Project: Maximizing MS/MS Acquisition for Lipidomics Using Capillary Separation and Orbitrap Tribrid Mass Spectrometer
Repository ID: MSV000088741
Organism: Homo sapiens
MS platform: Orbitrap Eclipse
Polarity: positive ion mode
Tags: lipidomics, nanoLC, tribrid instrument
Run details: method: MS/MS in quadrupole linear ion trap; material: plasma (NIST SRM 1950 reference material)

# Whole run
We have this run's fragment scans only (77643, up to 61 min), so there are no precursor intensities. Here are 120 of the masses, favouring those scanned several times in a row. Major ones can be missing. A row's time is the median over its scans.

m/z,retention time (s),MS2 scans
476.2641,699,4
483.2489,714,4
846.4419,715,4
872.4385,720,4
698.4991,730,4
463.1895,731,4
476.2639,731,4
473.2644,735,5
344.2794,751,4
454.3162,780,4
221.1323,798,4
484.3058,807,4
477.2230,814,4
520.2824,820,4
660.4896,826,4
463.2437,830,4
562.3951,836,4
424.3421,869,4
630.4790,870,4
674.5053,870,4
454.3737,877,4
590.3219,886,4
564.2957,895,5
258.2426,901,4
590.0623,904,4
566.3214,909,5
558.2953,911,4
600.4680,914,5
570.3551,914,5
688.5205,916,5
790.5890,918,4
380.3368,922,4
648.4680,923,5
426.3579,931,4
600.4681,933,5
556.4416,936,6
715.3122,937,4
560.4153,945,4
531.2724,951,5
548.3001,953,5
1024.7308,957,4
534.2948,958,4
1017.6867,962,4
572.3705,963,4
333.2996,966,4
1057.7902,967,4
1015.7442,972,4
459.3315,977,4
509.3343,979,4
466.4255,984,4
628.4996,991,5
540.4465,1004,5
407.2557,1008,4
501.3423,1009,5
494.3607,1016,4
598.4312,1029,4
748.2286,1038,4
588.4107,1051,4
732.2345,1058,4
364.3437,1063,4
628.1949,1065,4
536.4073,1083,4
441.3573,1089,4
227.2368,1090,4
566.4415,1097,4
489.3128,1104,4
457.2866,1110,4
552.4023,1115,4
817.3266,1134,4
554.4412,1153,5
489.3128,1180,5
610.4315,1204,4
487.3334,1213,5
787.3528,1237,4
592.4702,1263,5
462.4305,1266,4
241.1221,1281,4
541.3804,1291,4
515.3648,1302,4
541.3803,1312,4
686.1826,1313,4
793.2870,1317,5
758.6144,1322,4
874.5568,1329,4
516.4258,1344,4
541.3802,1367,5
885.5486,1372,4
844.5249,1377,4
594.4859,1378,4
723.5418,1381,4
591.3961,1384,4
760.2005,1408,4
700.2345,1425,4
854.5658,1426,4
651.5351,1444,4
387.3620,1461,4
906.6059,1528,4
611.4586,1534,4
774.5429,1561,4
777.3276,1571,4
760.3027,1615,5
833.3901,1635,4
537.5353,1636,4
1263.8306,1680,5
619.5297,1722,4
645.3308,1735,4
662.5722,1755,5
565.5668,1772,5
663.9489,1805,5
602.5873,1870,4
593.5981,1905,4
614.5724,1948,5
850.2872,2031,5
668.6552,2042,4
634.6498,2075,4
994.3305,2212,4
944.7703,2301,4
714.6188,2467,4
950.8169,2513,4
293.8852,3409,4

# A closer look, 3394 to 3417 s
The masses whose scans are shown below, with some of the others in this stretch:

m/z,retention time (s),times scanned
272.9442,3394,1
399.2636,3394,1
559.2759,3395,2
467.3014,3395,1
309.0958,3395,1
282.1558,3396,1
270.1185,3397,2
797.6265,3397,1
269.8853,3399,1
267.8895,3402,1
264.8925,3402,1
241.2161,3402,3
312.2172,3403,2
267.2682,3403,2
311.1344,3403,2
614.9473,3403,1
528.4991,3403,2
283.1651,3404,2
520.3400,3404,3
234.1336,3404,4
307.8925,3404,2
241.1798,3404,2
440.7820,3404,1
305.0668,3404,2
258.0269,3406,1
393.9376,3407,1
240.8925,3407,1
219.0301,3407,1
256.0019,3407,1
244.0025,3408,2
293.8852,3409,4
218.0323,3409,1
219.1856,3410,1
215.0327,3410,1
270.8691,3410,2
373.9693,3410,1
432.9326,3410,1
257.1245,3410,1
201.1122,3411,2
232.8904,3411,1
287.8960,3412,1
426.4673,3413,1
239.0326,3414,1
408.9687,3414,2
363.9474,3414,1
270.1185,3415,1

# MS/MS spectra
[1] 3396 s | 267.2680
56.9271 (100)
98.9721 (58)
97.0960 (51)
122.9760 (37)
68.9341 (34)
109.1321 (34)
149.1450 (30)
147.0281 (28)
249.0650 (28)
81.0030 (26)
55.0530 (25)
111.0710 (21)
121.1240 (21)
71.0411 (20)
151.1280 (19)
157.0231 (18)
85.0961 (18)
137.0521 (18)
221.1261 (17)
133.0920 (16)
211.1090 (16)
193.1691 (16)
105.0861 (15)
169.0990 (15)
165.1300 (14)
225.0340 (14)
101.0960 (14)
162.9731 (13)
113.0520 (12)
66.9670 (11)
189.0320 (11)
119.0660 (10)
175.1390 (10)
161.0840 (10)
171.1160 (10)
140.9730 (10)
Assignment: No formula scored well. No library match.

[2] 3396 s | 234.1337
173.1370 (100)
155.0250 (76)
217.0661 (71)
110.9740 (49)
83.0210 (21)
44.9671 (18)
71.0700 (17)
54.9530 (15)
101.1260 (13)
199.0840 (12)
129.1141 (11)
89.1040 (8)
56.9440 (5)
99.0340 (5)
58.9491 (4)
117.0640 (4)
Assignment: Tentative composition C10H20NO5+. This scan alone may not settle the call. Much of the strong signal is not assigned to this ion.

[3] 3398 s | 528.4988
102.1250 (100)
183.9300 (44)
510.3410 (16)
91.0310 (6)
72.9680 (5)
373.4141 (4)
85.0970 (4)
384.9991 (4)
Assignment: Tentative composition C32H66NO4+. Much of the strong signal is not assigned to this ion.

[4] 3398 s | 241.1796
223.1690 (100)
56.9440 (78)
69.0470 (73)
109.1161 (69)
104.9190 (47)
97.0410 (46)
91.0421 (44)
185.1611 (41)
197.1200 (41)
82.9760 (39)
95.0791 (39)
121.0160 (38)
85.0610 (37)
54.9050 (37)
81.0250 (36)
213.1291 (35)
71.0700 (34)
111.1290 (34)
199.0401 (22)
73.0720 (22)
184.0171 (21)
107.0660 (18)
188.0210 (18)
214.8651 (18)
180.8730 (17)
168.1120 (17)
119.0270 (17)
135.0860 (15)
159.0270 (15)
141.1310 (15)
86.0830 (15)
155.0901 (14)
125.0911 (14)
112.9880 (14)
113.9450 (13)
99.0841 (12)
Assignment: Tentative composition C14H25O3+. Much of the strong signal is not assigned to this ion.

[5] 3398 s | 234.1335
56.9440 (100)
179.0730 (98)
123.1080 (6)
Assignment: Tentative composition C10H20NO5+. This scan alone may not settle the call. Much of the strong signal is not assigned to this ion.

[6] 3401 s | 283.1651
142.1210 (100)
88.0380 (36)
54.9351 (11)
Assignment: Tentative composition C14H23N2O4+. This scan alone may not settle the call. Much of the strong signal is not assigned to this ion.

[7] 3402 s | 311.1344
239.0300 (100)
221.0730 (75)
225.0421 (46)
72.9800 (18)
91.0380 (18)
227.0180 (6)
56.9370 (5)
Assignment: Likely siloxane background ion. This scan alone may not settle the call. Confidence 0.93.

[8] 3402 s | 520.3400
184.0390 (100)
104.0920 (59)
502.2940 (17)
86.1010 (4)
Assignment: Likely formula C26H50NO7P ([M+H]+, ion C26H51NO7P+). Confidence 0.90. Class: Glycerophospholipids. This scan alone may not settle the call.
Peak assignments: m/z 184.0390 C11H6NO2+

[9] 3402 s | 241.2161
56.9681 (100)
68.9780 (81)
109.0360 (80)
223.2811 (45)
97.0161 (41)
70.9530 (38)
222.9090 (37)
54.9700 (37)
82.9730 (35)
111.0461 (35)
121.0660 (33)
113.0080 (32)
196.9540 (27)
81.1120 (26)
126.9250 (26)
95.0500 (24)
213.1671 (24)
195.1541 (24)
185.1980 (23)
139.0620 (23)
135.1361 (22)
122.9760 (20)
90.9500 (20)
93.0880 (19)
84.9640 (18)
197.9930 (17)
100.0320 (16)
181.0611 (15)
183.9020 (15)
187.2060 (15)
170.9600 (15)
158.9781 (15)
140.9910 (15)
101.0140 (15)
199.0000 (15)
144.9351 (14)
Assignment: Tentative composition C15H29O2+. Much of the strong signal is not assigned to this ion.

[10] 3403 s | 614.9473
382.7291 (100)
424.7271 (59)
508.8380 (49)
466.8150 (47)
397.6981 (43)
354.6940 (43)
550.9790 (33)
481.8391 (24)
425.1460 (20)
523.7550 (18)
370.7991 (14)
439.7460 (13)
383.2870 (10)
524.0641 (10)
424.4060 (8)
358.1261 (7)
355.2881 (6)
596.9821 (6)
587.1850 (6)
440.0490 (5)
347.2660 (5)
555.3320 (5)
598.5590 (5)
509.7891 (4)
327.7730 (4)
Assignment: Likely inorganic or metal-containing ion. Confidence 0.65.

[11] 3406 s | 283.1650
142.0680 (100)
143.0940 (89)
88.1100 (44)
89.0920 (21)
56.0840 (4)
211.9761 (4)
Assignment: Tentative composition C14H23N2O4+. This scan alone may not settle the call. Much of the strong signal is not assigned to this ion.

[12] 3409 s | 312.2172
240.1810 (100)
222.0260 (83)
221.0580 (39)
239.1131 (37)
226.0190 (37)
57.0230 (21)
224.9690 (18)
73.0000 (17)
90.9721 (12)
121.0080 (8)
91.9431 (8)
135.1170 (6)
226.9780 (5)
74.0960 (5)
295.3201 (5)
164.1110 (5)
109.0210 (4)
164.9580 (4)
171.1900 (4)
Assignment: Tentative composition C17H30NO4+. This ion alone may not settle the call. Much of the strong signal is not assigned to this ion.

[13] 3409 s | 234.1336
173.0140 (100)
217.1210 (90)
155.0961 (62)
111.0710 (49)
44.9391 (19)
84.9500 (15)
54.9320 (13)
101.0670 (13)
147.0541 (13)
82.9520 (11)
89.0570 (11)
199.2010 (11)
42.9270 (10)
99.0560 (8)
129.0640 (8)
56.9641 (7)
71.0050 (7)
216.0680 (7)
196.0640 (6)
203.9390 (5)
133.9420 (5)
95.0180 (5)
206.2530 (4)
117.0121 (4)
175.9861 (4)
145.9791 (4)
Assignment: Tentative composition C10H20NO5+. Much of the strong signal is not assigned to this ion.

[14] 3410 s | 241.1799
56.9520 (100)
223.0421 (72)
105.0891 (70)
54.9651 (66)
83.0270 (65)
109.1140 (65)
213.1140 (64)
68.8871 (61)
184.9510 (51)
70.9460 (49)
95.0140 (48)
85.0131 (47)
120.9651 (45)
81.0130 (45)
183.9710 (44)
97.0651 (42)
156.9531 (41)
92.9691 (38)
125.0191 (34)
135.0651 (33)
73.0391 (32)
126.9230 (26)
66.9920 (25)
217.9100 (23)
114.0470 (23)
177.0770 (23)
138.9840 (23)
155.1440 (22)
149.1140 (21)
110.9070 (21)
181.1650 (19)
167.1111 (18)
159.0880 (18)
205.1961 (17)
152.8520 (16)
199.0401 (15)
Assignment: Tentative composition C14H25O3+. This scan alone may not settle the call. Much of the strong signal is not assigned to this ion.

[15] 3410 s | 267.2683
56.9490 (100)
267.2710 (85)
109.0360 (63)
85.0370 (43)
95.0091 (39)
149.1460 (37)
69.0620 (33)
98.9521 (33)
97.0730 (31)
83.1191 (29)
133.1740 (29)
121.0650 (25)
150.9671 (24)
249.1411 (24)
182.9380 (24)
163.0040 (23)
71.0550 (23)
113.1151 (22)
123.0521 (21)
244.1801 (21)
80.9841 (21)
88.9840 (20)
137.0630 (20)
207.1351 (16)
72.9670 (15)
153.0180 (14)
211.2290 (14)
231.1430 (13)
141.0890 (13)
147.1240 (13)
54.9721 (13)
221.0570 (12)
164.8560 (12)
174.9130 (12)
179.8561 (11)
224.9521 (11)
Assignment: No formula scored well. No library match.

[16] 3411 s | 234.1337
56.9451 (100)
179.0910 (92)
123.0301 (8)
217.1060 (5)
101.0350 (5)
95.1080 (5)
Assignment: The ion is C10H20NO5+. Much of the strong signal is not assigned to this ion.

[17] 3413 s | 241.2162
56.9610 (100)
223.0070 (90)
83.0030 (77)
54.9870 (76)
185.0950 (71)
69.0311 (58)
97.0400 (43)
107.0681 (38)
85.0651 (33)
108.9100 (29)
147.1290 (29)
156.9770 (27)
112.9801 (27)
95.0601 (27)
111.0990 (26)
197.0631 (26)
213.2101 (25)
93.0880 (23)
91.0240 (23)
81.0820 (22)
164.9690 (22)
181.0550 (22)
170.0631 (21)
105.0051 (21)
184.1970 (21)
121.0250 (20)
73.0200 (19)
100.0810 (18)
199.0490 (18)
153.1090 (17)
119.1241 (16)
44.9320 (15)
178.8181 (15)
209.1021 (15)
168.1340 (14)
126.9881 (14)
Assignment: Tentative composition C15H29O2+. Much of the strong signal is not assigned to this ion.

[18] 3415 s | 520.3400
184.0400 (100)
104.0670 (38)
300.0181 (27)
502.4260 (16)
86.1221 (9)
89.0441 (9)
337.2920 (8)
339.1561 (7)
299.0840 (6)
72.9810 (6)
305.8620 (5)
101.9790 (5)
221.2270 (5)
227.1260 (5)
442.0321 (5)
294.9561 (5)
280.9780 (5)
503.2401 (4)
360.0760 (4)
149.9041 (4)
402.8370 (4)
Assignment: Tentative composition C26H51NO7P+. This scan alone may not settle the call.

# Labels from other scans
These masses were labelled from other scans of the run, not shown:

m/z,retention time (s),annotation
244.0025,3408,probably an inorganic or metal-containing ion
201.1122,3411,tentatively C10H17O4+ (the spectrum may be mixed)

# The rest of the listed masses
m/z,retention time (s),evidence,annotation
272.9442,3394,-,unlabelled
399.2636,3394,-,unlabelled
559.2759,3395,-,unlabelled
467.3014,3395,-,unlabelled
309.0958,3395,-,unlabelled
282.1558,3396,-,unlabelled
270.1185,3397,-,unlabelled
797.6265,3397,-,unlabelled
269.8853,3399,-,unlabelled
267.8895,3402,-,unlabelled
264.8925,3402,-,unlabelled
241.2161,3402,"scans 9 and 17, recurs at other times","tentatively C15H29O2+ (the spectrum may be mixed) (perhaps background, or a peak's tail)"
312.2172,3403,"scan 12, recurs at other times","tentatively C17H30NO4+ (the spectrum may be mixed) (perhaps background, or a peak's tail)"
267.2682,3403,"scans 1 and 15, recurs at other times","unlabelled (perhaps background, or a peak's tail)"
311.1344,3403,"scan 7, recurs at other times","probably a siloxane background ion (perhaps background, or a peak's tail)"
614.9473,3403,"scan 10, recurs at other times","probably an inorganic or metal-containing ion (perhaps background, or a peak's tail)"
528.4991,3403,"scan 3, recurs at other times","tentatively C32H66NO4+ (the spectrum may be mixed) (perhaps background, or a peak's tail)"
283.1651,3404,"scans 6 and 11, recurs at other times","tentatively C14H23N2O4+ (the spectrum may be mixed) (perhaps background, or a peak's tail)"
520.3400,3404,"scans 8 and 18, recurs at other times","probably C26H50NO7P [M+H]+ (perhaps background, or a peak's tail)"
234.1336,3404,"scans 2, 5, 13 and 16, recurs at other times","tentatively C10H20NO5+ (the spectrum may be mixed) (perhaps background, or a peak's tail)"
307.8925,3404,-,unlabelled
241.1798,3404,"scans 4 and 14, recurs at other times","tentatively C14H25O3+ (the spectrum may be mixed) (perhaps background, or a peak's tail)"
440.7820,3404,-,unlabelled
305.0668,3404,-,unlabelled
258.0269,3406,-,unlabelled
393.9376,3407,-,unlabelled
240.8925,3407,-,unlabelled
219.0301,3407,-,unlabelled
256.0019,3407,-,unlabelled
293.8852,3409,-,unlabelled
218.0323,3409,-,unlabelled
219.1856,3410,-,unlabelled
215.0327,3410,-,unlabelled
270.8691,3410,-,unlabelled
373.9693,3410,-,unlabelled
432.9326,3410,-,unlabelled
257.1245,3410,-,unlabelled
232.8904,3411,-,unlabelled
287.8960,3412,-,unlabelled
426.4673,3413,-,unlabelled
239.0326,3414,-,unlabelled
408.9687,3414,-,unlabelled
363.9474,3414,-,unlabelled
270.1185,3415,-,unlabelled